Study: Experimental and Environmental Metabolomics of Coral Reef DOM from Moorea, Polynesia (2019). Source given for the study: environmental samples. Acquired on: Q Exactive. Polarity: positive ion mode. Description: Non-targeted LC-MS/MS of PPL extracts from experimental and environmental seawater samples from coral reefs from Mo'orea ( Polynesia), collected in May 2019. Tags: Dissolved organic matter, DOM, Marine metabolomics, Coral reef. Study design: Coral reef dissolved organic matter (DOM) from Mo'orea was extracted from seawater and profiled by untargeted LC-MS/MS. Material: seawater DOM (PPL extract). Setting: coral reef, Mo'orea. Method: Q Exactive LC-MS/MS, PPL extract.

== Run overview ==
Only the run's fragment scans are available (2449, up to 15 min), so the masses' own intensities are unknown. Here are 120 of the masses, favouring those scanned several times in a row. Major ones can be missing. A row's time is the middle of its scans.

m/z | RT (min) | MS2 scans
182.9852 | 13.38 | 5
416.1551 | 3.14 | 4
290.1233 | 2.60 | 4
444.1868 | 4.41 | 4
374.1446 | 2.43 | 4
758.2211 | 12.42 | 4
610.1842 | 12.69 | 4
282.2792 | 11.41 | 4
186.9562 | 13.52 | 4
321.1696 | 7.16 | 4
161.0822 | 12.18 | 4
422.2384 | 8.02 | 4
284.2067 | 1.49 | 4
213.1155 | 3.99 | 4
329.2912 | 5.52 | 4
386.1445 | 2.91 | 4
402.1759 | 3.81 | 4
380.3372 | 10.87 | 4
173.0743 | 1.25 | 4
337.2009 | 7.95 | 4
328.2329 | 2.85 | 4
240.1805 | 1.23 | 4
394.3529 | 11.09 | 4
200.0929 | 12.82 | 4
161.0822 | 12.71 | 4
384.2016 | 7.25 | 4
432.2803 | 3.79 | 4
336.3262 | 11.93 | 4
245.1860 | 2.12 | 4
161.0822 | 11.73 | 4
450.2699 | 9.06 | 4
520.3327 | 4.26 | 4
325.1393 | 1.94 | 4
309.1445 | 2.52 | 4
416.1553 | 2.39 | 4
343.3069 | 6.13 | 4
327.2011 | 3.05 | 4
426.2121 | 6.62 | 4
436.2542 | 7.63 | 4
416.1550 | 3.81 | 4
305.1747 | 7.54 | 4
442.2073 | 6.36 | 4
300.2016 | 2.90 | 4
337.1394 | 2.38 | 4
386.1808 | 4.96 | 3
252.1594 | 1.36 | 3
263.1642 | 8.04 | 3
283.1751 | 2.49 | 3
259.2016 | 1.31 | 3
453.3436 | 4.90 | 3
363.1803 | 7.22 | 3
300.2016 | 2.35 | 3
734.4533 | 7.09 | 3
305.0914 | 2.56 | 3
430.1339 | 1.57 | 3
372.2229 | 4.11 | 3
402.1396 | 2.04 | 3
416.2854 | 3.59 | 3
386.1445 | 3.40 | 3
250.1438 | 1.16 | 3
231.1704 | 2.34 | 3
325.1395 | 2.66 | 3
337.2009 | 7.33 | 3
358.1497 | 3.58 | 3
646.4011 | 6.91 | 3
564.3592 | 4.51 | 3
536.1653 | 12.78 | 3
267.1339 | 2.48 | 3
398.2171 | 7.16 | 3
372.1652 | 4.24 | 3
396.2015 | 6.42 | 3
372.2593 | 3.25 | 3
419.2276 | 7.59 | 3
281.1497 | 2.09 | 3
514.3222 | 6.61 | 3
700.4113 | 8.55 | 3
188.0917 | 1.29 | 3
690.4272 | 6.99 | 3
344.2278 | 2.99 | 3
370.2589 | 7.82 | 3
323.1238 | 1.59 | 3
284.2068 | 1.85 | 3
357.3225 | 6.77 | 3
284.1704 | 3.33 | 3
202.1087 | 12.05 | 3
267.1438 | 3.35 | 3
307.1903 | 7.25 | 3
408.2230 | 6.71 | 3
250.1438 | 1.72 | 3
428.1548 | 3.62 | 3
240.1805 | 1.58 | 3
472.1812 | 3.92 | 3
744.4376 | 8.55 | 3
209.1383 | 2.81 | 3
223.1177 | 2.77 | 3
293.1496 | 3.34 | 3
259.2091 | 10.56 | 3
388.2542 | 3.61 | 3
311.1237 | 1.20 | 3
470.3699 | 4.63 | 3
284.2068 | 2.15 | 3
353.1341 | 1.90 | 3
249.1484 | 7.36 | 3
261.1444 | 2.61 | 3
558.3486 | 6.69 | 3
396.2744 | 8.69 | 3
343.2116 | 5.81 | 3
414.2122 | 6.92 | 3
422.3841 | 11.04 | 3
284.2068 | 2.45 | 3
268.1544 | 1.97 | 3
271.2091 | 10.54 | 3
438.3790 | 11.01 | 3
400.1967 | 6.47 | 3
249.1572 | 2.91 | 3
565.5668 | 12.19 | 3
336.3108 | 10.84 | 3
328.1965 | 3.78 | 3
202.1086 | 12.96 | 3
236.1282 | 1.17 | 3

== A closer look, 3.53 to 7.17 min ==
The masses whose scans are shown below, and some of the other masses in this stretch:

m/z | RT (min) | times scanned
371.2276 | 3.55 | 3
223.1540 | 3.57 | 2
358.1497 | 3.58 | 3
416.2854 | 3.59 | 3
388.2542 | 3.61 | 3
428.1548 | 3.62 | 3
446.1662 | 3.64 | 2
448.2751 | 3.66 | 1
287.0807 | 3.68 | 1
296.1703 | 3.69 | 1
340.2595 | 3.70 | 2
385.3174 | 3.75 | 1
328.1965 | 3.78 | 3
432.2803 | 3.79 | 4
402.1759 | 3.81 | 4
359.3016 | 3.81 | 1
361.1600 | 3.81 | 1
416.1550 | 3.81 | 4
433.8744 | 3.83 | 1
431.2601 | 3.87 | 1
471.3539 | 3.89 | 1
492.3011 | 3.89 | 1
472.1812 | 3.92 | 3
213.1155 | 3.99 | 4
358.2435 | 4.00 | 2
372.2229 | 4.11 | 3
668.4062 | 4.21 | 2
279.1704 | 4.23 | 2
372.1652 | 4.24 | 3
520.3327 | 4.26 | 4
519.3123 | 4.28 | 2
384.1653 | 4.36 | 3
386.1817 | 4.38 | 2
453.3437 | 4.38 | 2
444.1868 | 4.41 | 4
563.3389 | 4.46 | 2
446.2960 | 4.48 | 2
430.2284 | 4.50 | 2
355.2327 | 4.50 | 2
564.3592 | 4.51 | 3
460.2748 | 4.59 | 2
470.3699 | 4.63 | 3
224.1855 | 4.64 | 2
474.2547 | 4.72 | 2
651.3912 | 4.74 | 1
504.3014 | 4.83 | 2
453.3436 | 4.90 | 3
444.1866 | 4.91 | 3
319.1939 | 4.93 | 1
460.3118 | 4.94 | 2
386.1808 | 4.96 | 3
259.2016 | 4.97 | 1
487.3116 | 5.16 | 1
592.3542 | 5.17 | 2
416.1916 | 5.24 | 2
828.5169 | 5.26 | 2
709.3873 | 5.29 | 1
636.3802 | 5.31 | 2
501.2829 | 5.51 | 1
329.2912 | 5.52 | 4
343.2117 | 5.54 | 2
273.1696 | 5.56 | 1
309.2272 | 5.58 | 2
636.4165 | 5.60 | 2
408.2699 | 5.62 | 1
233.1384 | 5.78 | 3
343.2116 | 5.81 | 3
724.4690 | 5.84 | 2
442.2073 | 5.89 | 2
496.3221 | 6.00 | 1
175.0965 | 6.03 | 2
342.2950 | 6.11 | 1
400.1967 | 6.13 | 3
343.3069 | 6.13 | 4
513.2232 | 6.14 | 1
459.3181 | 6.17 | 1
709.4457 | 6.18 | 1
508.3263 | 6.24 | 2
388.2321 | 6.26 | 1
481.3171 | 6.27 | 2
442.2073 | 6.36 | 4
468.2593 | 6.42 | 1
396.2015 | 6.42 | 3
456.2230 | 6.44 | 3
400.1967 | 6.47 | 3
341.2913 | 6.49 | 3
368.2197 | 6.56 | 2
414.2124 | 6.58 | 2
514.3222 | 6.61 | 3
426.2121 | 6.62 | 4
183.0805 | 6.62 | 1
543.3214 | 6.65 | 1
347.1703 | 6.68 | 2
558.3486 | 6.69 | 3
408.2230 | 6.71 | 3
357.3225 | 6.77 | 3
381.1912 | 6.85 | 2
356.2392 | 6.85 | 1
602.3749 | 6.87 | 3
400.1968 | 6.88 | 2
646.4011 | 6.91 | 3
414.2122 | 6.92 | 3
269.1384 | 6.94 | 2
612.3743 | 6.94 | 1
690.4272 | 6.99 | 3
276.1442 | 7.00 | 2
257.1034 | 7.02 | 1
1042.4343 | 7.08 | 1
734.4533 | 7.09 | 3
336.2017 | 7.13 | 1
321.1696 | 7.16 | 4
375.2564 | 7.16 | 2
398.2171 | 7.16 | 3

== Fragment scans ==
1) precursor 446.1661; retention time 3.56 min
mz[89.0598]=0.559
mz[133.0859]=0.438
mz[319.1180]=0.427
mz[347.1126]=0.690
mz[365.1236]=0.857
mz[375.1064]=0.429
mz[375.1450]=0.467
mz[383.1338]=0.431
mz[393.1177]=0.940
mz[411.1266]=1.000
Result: Composition C19H28NO11+; not identified further.
Peak formulas, by exact mass: 393.1177: C19H21O9+ | 383.1338: C18H23O9+ | 375.1064: C19H19O8+ | 365.1236: C18H21O8+ | 347.1126: C18H19O7+ | 319.1180: C17H19O6+ | 133.0859: C6H13O3+ | 89.0598: C4H9O2+

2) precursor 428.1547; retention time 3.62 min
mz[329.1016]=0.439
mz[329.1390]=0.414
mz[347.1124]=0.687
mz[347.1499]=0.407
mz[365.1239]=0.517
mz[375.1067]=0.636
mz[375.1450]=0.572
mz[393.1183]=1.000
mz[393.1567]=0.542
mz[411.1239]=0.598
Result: Ion C19H26NO10+, likely [M+NH4]+ of C19H22O10; structure open.
Peak formulas, by exact mass: 393.1183: C19H21O9+ | 375.1067: C19H19O8+ | 365.1239: C18H21O8+ | 347.1124: C18H19O7+ | 329.1016: C18H17O6+

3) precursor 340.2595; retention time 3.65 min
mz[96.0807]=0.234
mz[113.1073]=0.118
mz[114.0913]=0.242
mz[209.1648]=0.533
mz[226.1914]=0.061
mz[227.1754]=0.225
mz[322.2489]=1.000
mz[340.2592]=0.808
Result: Likely O=C1CCCCCNC(=O)CCCCCNC(=O)CCCCCN1 (C18H33N3O3, [M+H]+).
Chance of each structure for C18H33N3O3 [M+H]+: O=C1CCCCCNC(=O)CCCCCNC(=O)CCCCCN1 (75%) | something else (25%)
Peak formulas, by exact mass: 340.2592: C18H34N3O3+ precursor | 322.2489: C18H32N3O2+ | 227.1754: C12H23N2O2+ | 226.1914: C12H24N3O+ | 209.1648: C12H21N2O+ | 114.0913: C6H12NO+ | 113.1073: C6H13N2+ | 96.0807: C6H10N+

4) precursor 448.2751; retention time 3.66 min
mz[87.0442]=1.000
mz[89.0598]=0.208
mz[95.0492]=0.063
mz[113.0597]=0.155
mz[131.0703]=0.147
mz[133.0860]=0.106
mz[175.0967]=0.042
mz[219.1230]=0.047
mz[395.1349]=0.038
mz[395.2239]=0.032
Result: Tentatively OCCOCCOCC(O)COCCOCCOCC(O)COCCOCCO or a related isomer (C18H38O11, [M+NH4]+).
Peak formulas, by exact mass: 219.1230: C10H19O5+ | 175.0967: C8H15O4+ | 133.0860: C6H13O3+ | 131.0703: C6H11O3+ | 113.0597: C6H9O2+ | 95.0492: C6H7O+ | 89.0598: C4H9O2+ | 87.0442: C4H7O2+

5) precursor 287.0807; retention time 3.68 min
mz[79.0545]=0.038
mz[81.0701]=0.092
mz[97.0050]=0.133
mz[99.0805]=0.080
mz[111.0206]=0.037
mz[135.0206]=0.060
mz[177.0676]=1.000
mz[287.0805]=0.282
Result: Likely CCC1(COP(C)(=O)OC)COP(C)(=O)OC1 (C9H20O6P2, [M+H]+).
Chance of each structure for C9H20O6P2 [M+H]+: CCC1(COP(C)(=O)OC)COP(C)(=O)OC1 (76%) | something else (24%)
Peak formulas, by exact mass: 287.0805: C9H21O6P2+ precursor | 177.0676: C7H14O3P+ from *CC1(CC)COP(C)(=O)OC1 | 135.0206: C4H8O3P+ | 99.0805: C6H11O+ | 97.0050: CH6O3P+ | 81.0701: C6H9+

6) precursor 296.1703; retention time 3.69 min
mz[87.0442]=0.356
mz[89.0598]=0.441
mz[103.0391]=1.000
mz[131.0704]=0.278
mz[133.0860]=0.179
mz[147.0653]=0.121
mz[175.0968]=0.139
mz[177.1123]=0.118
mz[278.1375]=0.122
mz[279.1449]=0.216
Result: Tentatively 1,4,7,10,13,16-hexaoxacyclooctadecan-2-one, O=C1COCCOCCOCCOCCOCCO1 (C12H22O7, [M+NH4]+).
Chance of each structure for C12H22O7 [M+NH4]+: 1,4,7,10,13,16-hexaoxacyclooctadecan-2-one, O=C1COCCOCCOCCOCCOCCO1 (65%) | something else (35%)
Peak formulas, by exact mass: 279.1449: C12H23O7+ | 177.1123: C8H17O4+ | 175.0968: C8H15O4+ | 147.0653: C6H11O4+ | 133.0860: C6H13O3+ | 131.0704: C6H11O3+ | 103.0391: C4H7O3+ | 89.0598: C4H9O2+ | 87.0442: C4H7O2+

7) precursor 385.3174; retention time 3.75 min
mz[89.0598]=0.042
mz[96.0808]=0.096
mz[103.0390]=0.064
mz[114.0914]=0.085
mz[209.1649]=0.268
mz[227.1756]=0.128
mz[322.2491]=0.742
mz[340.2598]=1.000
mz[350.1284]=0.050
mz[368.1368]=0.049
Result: Losses from the precursor: C2H7N to 340.2598. Low-mass fragments fit 114.0914 C6H12NO+, 103.0390 C4H7O3+, 96.0808 C6H10N+. Tentative formulas, best first: C20H41N4O3+ 0.40. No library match.

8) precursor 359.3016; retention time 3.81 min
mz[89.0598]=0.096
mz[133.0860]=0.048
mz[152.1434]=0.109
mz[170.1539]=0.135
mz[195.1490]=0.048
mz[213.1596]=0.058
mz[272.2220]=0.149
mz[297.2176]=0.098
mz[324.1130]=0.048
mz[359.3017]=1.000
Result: Low-mass fragments fit 170.1539 C10H20NO+, 152.1434 C10H18N+, 133.0860 C6H13O3+, 89.0598 C4H9O2+. Often a marker: 133.0860 (polyethylene glycol unit), 89.0598 (polyethylene glycol unit); isomers are possible. Formula: undetermined. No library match.

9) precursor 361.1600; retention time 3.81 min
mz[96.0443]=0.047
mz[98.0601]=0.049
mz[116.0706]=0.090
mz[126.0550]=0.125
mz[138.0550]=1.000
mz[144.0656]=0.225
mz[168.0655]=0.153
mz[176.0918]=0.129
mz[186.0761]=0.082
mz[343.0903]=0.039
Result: Best ion formula, uncertain: C15H25N2O8+.
Chance of each structure: COC(=O)C(C)NC(=O)C(C)OC1C(O)C2COC(O2)C1NC(C)=O as [M+H]+ (in silico) (9%) | COC(=O)C(C)NC(=O)C(C)OC1C(O)C(CO)OC(O)C1NC(C)=O as [M+H-H2O]+ (in silico) (4%) | something else (87%)
Peak formulas, by exact mass: 186.0761: C8H12NO4+ | 176.0918: C7H14NO4+ | 168.0655: C8H10NO3+ | 144.0656: C6H10NO3+ | 138.0550: C7H8NO2+ | 126.0550: C6H8NO2+ | 116.0706: C5H10NO2+ | 98.0601: C5H8NO+ | 96.0443: C5H6NO+

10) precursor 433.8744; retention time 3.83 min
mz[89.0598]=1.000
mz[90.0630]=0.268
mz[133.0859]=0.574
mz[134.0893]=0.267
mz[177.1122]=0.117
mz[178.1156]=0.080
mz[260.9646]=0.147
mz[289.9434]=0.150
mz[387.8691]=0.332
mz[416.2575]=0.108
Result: Reads as inorganic or metal-containing ion. This scan alone may not settle the call.

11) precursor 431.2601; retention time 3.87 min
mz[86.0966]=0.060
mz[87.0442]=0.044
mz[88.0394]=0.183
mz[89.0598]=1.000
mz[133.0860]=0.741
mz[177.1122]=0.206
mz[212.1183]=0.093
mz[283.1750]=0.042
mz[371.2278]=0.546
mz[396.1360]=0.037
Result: Ion C17H39N2O10+, likely [M+NH4]+ of C17H35NO10; structure open.
Chance of each structure for C17H35NO10 [M+NH4]+: NC(=O)OCCOCCOCCOCCOCCOCCOCCOCCO (in silico) (22%) | something else (78%)
Peak formulas, by exact mass: 371.2278: C16H35O9+ | 283.1750: C12H27O7+ | 177.1122: C8H17O4+ | 133.0860: C6H13O3+ | 89.0598: C4H9O2+ | 88.0394: C3H6NO2+ | 87.0442: C4H7O2+ | 86.0966: C5H12N+

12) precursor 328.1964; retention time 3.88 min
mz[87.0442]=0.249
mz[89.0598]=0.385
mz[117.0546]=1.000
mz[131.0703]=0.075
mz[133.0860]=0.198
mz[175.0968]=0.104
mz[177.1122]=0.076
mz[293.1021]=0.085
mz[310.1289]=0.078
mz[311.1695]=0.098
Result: Tentatively COC(=O)COCCOCCOCCOCCOCCO or a related isomer (C13H26O8, [M+NH4]+).
Chance of each structure for C13H26O8 [M+NH4]+: COC(=O)COCCOCCOCCOCCOCCO (24%) | something else (76%)
Peak formulas, by exact mass: 311.1695: C13H27O8+ | 177.1122: C8H17O4+ | 175.0968: C8H15O4+ | 133.0860: C6H13O3+ | 131.0703: C6H11O3+ | 117.0546: C5H9O3+ | 89.0598: C4H9O2+ | 87.0442: C4H7O2+

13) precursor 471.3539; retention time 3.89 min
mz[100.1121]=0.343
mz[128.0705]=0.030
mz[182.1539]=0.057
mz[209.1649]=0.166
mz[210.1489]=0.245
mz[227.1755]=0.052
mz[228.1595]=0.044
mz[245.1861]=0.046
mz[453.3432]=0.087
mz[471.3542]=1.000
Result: Tentatively NCCCCCCNC(=O)CCCCC(=O)NCCCCCCNC(=O)CCCCC(=O)O or a related isomer (C24H46N4O5, [M+H]+).
Chance of each structure for C24H46N4O5 [M+H]+: NCCCCCCNC(=O)CCCCC(=O)NCCCCCCNC(=O)CCCCC(=O)O (40%) | something else (60%)
Peak formulas, by exact mass: 471.3542: C24H47N4O5+ precursor | 453.3432: C24H45N4O4+ | 245.1861: C12H25N2O3+ | 228.1595: C12H22NO3+ | 227.1755: C12H23N2O2+ | 210.1489: C12H20NO2+ | 209.1649: C12H21N2O+ | 182.1539: C11H20NO+ | 128.0705: C6H10NO2+ | 100.1121: C6H14N+

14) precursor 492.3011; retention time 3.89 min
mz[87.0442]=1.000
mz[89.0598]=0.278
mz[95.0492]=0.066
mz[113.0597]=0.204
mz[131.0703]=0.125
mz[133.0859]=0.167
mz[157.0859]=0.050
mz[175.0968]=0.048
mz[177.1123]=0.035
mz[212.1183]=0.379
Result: Tentatively OCCOCCOCCOCCOCCOOCCOCCOCCOCCOCCO or a related isomer (C20H42O12, [M+NH4]+).
Chance of each structure for C20H42O12 [M+NH4]+: OCCOCCOCCOCCOCCOOCCOCCOCCOCCOCCO (19%) | something else (81%)
Peak formulas, by exact mass: 175.0968: C8H15O4+ | 157.0859: C8H13O3+ | 133.0859: C6H13O3+ | 131.0703: C6H11O3+ | 113.0597: C6H9O2+ | 95.0492: C6H7O+ | 89.0598: C4H9O2+ | 87.0442: C4H7O2+

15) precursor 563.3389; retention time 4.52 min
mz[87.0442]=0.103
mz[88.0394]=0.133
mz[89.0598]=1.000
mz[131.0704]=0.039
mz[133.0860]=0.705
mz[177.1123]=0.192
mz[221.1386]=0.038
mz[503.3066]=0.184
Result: Ion C23H51N2O13+, likely [M+NH4]+ of C23H47NO13; structure open.
Chance of each structure for C23H47NO13 [M+NH4]+: NC(=O)OCCOCCOCCOCCOCCOCCOCCOCCOCCOCCOCCO (in silico) (21%) | something else (79%)
Peak formulas, by exact mass: 503.3066: C22H47O12+ | 177.1123: C8H17O4+ | 133.0860: C6H13O3+ | 89.0598: C4H9O2+ | 88.0394: C3H6NO2+ | 87.0442: C4H7O2+

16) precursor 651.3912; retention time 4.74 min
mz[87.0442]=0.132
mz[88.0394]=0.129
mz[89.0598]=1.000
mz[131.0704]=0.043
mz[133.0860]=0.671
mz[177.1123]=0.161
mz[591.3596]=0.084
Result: Low-mass fragments fit 133.0860 C6H13O3+, 89.0598 C4H9O2+, 88.0394 C3H6NO2+, 87.0442 C4H7O2+. Often a marker: 133.0860 (polyethylene glycol unit), 89.0598 (polyethylene glycol unit); isomers are possible. Tentative formulas, best first: C27H59N2O15+ 0.14. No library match.

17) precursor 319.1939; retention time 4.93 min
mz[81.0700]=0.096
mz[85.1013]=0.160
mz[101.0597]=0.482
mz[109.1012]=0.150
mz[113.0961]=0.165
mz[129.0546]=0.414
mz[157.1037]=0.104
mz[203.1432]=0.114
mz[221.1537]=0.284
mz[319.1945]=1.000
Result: Tentative formulas, best first: C16H31O4S+ 0.61. Top candidate: [M+H]+ of C16H30O4S. If C16H31O4S+: assigned ions: 221.1537 C14H21O2+, 203.1432 C14H19O+, 157.1037 C9H17S+, 129.0546 C6H9O3+, 113.0961 C7H13O+, 109.1012 C8H13+, 101.0597 C5H9O2+, 85.1013 C6H13+, 81.0700 C6H9+. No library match.

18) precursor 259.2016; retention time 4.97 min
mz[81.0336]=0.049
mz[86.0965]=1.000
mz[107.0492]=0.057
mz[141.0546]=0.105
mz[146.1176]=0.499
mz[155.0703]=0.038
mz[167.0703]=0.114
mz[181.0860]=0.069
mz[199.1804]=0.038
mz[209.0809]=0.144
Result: Likely Leu-leu-ome, COC(=O)C(CC(C)C)NC(=O)C(N)CC(C)C or a close isomer (C13H26N2O3, [M+H]+). Likely class: Carboxylic acids and derivatives.
Chance of each structure for C13H26N2O3 [M+H]+: Leu-leu-ome, COC(=O)C(CC(C)C)NC(=O)C(N)CC(C)C (49%) | something else (51%)
Peak formulas, by exact mass: 146.1176: C7H16NO2+ | 141.0546: C7H9O3+ | 107.0492: C7H7O+ | 86.0965: C5H12N+ | 81.0336: C5H5O+

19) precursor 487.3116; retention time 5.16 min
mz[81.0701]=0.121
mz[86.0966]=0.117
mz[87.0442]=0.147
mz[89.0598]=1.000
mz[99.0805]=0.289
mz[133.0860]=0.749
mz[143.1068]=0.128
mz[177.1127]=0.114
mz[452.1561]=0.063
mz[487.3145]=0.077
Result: Low-mass fragments fit 143.1068 C8H15O2+, 133.0860 C6H13O3+, 99.0805 C6H11O+, 89.0598 C4H9O2+, 87.0442 C4H7O2+, 86.0966 C5H12N+, 81.0701 C6H9+. Often a marker: 133.0860 (polyethylene glycol unit), 89.0598 (polyethylene glycol unit); isomers are possible. Formula: undetermined. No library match.

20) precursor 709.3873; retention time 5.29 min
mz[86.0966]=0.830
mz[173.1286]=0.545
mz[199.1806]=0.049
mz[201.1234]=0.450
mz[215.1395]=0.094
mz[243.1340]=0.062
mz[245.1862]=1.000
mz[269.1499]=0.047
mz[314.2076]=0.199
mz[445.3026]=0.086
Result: Low-mass fragments fit 173.1286 C8H17N2O2+, 86.0966 C5H12N+. Often a marker: 86.0966 (leucine or isoleucine immonium); isomers are possible. Formula: undetermined. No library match.

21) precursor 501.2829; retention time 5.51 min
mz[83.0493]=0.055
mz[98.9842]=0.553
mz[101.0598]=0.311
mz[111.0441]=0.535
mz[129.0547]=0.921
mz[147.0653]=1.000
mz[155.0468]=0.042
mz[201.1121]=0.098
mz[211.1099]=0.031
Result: Low-mass fragments fit 147.0653 C6H11O4+, 129.0547 C6H9O3+, 111.0441 C6H7O2+, 101.0598 C5H9O2+, 83.0493 C5H7O+. Tentative formulas, best first: C27H42NaO7+ 0.29; C24H46KO8+ 0.09. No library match.

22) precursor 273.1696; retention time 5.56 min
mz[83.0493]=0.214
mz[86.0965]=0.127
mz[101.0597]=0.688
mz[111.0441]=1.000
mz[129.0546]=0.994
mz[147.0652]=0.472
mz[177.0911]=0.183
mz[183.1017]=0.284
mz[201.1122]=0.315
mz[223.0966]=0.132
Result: Low-mass fragments fit 147.0652 C6H11O4+, 129.0546 C6H9O3+, 111.0441 C6H7O2+, 101.0597 C5H9O2+, 86.0965 C5H12N+, 83.0493 C5H7O+. Formula: undetermined. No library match.

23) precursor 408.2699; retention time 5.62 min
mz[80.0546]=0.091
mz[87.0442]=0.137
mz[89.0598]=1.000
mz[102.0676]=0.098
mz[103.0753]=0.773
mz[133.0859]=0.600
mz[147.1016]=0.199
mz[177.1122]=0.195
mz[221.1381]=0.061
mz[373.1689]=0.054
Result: Low-mass fragments fit 147.1016 C7H15O3+, 133.0859 C6H13O3+, 103.0753 C5H11O2+, 89.0598 C4H9O2+, 87.0442 C4H7O2+. Often a marker: 133.0859 (polyethylene glycol unit), 89.0598 (polyethylene glycol unit); isomers are possible. Formula: undetermined. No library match.

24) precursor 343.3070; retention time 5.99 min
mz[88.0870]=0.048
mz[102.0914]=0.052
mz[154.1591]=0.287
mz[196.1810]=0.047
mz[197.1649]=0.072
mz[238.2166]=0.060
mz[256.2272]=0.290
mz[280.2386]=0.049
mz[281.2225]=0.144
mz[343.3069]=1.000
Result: Tentative formulas, best first: C18H39N4O2+ 0.88. Top candidate: [M+H]+ of C18H38N4O2. If C18H39N4O2+: assigned ions: 280.2386 C16H30N3O+, 256.2272 C15H30NO2+, 238.2166 C15H28NO+, 197.1649 C11H21N2O+, 196.1810 C11H22N3+, 154.1591 C10H20N+, 102.0914 C5H12NO+, 88.0870 C3H10N3+. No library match.

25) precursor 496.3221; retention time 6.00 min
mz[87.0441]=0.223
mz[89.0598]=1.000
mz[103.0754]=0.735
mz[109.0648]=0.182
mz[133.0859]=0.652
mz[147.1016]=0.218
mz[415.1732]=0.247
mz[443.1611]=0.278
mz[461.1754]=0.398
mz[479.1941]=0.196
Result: Low-mass fragments fit 147.1016 C7H15O3+, 133.0859 C6H13O3+, 109.0648 C7H9O+, 103.0754 C5H11O2+, 89.0598 C4H9O2+, 87.0441 C4H7O2+. Often a marker: 133.0859 (polyethylene glycol unit), 89.0598 (polyethylene glycol unit); isomers are possible. Formula: undetermined. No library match.

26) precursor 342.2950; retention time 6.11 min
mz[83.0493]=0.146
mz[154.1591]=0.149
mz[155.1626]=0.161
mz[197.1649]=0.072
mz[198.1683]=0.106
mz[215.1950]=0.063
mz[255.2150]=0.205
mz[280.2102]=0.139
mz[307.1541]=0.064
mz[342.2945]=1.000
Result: Best ion formula, uncertain: C18H37N4O2+. What was isolated is the M+1 isotope of that ion.

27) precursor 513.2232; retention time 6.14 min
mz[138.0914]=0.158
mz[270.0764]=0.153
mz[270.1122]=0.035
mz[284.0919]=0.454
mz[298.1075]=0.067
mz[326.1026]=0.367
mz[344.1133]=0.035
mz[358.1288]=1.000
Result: Tentative formulas, best first: C27H33N2O8+ 0.74. If C27H33N2O8+: fragment formulas: 358.1288 C19H20NO6+, 326.1026 C18H16NO5+, 298.1075 C17H16NO4+, 284.0919 C16H14NO4+, 270.0764 C15H12NO4+, 138.0914 C8H12NO+. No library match.

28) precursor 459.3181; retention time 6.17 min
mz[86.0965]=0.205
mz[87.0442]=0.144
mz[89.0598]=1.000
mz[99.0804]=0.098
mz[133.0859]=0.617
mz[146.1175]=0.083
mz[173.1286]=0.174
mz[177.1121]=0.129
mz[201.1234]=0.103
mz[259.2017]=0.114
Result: Best ion formula, uncertain: C22H43N4O6+.
Peak formulas, by exact mass: 259.2017: C13H27N2O3+ | 201.1234: C9H17N2O3+ | 173.1286: C8H17N2O2+ | 146.1175: C7H16NO2+ | 99.0804: C6H11O+ | 87.0442: C4H7O2+ | 86.0965: C5H12N+

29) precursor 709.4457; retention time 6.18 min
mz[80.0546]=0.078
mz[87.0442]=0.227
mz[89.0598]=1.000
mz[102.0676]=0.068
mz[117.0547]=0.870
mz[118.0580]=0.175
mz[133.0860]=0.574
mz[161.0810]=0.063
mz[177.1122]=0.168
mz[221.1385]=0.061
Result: Low-mass fragments fit 161.0810 C7H13O4+, 133.0860 C6H13O3+, 117.0547 C5H9O3+, 89.0598 C4H9O2+, 87.0442 C4H7O2+. Often a marker: 133.0860 (polyethylene glycol unit), 89.0598 (polyethylene glycol unit); isomers are possible. Formula: undetermined. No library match.

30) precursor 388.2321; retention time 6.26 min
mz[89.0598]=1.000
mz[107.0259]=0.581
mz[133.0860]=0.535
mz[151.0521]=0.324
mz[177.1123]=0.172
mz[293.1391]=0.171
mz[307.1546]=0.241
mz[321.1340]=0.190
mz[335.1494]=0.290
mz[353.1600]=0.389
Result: Best ion formula, uncertain: C19H34NO7+. This scan alone may not settle the call.

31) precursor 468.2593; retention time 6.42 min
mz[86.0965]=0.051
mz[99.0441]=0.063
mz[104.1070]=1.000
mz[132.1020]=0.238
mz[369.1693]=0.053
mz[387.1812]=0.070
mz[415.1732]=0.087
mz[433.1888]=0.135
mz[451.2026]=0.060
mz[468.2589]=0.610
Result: Best ion formula, uncertain: C24H38NO8+. This scan alone may not settle the call.
Peak formulas, by exact mass: 468.2589: C24H38NO8+ precursor | 387.1812: C22H27O6+ | 369.1693: C22H25O5+ | 99.0441: C5H7O2+

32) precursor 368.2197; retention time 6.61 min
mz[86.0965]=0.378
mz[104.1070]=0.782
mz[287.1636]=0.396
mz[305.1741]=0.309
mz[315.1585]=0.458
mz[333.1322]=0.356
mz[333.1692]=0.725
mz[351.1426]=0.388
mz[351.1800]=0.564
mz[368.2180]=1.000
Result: Low-mass fragments fit 104.1070 C5H14NO+, 86.0965 C5H12N+. Often a marker: 104.1070 (choline); isomers are possible. Formula: undetermined. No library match.

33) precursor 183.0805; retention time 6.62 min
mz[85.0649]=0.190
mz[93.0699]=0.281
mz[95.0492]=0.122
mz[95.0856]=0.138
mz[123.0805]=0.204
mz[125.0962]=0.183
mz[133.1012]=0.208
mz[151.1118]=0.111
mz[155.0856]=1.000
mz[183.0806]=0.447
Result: Composition C13H11O+; not identified further.

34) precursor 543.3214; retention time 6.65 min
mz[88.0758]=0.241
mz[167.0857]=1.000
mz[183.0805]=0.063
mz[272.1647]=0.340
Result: Best ion formula, uncertain: C34H43N2O4+. Likely class: Benzene and substituted derivatives.
Peak formulas, by exact mass: 272.1647: C17H22NO2+ | 183.0805: C13H11O+ | 167.0857: C13H11+ | 88.0758: C4H10NO+

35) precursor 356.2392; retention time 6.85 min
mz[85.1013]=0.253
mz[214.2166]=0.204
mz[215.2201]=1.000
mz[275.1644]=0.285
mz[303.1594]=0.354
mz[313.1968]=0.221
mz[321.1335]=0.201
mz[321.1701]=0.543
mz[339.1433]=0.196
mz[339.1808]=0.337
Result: Losses from the precursor: C2H8NO4P to 215.2201. Low-mass fragments fit 85.1013 C6H13+. Formula: undetermined. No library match.

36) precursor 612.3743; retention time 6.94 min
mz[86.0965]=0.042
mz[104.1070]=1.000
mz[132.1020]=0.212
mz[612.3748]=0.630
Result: Best ion formula, uncertain: C32H54NO10+. The call may need more than this one scan.

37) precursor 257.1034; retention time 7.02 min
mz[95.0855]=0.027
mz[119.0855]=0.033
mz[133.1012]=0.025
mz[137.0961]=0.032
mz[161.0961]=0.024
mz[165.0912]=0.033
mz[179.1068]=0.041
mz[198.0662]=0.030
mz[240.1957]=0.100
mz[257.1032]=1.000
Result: Best ion formula, uncertain: C13H13N4O2+. The call may need more than this one scan.

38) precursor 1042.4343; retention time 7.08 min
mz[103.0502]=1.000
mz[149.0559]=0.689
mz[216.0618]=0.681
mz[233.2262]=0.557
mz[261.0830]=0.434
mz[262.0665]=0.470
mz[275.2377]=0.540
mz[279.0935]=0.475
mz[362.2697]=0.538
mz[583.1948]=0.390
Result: Low-mass fragments fit 103.0502 C3H7N2O2+. Formula: undetermined. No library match.

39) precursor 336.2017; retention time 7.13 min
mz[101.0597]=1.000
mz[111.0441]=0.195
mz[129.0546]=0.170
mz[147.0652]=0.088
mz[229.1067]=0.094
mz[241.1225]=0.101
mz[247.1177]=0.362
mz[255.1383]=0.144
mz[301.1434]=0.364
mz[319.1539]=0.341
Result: Ion C15H30NO7+, likely [M+NH4]+ of C15H26O7; structure open. This scan alone may not settle the call.
Peak formulas, by exact mass: 247.1177: C11H19O6+ | 147.0652: C6H11O4+ | 129.0546: C6H9O3+ | 111.0441: C6H7O2+ | 101.0597: C5H9O2+

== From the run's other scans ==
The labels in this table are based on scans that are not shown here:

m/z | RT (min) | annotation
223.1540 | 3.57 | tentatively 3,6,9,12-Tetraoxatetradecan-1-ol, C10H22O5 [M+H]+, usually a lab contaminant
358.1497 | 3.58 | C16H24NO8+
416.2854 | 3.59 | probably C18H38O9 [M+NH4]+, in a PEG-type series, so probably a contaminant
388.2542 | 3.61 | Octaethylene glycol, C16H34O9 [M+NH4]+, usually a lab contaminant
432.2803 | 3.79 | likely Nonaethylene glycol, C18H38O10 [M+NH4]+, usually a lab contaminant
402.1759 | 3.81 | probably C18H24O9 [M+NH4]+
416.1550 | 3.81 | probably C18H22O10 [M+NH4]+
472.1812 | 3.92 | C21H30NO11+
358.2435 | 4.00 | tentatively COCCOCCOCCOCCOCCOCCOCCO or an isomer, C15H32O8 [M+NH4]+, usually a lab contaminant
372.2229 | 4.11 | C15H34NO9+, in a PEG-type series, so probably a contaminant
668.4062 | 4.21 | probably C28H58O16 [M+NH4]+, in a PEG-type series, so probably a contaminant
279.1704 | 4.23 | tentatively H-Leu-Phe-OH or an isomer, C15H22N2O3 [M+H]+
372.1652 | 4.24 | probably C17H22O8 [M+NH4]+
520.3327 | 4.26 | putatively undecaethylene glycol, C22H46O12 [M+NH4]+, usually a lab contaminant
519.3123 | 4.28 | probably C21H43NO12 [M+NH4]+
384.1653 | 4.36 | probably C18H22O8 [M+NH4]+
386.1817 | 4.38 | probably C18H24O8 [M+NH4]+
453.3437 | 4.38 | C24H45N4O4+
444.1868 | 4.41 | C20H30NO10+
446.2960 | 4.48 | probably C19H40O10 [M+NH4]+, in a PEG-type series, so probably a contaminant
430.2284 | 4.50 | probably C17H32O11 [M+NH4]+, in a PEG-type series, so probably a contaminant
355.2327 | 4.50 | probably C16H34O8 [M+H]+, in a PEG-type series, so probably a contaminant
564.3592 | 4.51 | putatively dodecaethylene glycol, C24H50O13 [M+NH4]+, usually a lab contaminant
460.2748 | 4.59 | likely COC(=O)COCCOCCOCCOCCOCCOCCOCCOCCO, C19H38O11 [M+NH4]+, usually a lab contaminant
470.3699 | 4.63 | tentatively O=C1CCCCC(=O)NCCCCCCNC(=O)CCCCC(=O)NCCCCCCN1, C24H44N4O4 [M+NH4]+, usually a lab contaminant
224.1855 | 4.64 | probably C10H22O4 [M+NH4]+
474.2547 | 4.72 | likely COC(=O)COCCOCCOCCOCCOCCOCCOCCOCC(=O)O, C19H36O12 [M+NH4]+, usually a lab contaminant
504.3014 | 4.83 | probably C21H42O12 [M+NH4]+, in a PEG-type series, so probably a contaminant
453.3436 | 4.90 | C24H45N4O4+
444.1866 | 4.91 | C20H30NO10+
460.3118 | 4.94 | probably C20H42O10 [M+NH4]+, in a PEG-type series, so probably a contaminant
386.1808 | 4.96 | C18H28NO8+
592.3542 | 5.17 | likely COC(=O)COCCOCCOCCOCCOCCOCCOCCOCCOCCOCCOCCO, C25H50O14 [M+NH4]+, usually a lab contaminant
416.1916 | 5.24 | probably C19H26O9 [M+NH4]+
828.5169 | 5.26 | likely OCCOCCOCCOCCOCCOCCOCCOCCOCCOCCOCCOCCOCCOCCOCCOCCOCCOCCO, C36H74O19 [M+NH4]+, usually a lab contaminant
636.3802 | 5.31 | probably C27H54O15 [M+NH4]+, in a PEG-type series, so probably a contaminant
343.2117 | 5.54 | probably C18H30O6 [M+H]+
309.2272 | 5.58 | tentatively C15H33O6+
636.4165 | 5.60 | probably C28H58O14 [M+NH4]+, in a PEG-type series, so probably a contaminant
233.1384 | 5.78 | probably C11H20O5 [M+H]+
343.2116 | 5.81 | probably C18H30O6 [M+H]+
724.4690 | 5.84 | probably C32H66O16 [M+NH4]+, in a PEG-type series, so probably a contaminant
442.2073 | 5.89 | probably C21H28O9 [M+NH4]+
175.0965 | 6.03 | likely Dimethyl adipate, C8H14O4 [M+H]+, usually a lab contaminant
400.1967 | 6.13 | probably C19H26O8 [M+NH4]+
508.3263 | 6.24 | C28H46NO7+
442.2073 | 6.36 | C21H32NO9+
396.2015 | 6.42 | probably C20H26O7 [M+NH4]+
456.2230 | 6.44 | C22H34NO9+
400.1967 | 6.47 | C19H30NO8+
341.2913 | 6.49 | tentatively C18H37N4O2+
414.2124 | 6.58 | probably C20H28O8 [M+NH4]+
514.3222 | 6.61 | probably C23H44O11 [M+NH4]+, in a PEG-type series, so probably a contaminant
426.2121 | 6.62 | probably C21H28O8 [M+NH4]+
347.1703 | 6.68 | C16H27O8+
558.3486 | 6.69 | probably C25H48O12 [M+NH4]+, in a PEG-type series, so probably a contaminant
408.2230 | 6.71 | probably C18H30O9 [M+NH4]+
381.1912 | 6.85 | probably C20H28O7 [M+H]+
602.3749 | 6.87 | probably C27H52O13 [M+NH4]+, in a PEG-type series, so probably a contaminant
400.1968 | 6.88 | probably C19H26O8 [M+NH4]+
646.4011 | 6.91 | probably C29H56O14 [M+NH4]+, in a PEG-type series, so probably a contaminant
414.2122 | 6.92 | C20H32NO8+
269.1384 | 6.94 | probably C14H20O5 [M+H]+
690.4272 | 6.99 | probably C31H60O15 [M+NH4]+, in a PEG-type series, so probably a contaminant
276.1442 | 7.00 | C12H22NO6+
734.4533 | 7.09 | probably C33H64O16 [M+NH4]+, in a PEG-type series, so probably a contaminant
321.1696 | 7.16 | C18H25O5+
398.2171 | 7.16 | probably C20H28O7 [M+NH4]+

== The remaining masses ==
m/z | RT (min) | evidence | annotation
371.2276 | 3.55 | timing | probably [M+H]+ of the molecule that gives 388.2542 (Octaethylene glycol), usually a lab contaminant
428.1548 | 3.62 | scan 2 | probably C19H22O10 [M+NH4]+
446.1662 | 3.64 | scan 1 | C19H28NO11+
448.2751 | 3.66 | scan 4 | tentatively OCCOCCOCC(O)COCCOCCOCC(O)COCCOCCO or an isomer, C18H38O11 [M+NH4]+, usually a lab contaminant
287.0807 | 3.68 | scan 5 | likely CCC1(COP(C)(=O)OC)COP(C)(=O)OC1, C9H20O6P2 [M+H]+, usually a lab contaminant
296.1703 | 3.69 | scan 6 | tentatively 1,4,7,10,13,16-hexaoxacyclooctadecan-2-one, C12H22O7 [M+NH4]+, usually a lab contaminant
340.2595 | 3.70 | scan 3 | likely O=C1CCCCCNC(=O)CCCCCNC(=O)CCCCCN1, C18H33N3O3 [M+H]+, usually a lab contaminant
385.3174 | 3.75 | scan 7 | unassigned
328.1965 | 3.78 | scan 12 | tentatively COC(=O)COCCOCCOCCOCCOCCO or an isomer, C13H26O8 [M+NH4]+, usually a lab contaminant
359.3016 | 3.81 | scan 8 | unassigned
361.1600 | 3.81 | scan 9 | tentatively C15H25N2O8+
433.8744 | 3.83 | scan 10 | probably an inorganic or metal-containing ion
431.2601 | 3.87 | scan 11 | probably C17H35NO10 [M+NH4]+
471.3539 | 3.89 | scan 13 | tentatively NCCCCCCNC(=O)CCCCC(=O)NCCCCCCNC(=O)CCCCC(=O)O or an isomer, C24H46N4O5 [M+H]+, usually a lab contaminant
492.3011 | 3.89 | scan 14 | tentatively OCCOCCOCCOCCOCCOOCCOCCOCCOCCOCCO or an isomer, C20H42O12 [M+NH4]+, usually a lab contaminant
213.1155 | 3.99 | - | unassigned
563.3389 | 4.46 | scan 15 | probably C23H47NO13 [M+NH4]+
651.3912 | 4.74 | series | probably a PEG-type polymer or detergent, in a series 44.026 Da apart in neutral mass
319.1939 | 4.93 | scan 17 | unassigned
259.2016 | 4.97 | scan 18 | likely Leu-leu-ome or an isomer, C13H26N2O3 [M+H]+
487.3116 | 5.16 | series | probably a PEG-type polymer or detergent, in a series 44.026 Da apart in neutral mass
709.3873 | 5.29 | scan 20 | unassigned
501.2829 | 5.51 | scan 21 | unassigned
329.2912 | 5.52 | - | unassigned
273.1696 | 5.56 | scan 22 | unassigned
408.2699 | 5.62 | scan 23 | unassigned
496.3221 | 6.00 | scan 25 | unassigned
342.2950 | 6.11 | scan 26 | perhaps an isotope peak of C18H37N4O2+
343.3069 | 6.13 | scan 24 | unassigned
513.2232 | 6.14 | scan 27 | unassigned
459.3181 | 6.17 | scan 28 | tentatively C22H43N4O6+
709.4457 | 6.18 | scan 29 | unassigned
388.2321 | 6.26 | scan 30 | tentatively C19H34NO7+
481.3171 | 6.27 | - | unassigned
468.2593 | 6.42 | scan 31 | tentatively C24H38NO8+
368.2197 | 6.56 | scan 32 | unassigned
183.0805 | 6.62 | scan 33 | probably C13H11O+
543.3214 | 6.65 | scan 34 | tentatively C34H43N2O4+
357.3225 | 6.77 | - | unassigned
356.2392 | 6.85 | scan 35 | unassigned
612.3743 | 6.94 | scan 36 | tentatively C32H54NO10+
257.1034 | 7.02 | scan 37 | tentatively C13H13N4O2+
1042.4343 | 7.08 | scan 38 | unassigned
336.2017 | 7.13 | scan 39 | probably C15H26O7 [M+NH4]+
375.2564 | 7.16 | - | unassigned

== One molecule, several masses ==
- At 3.61 min, 2 masses probably come from one molecule, Octaethylene glycol (C16H34O9), usually a lab contaminant: 388.2542 [M+NH4]+ and 371.2276 [M+H]+.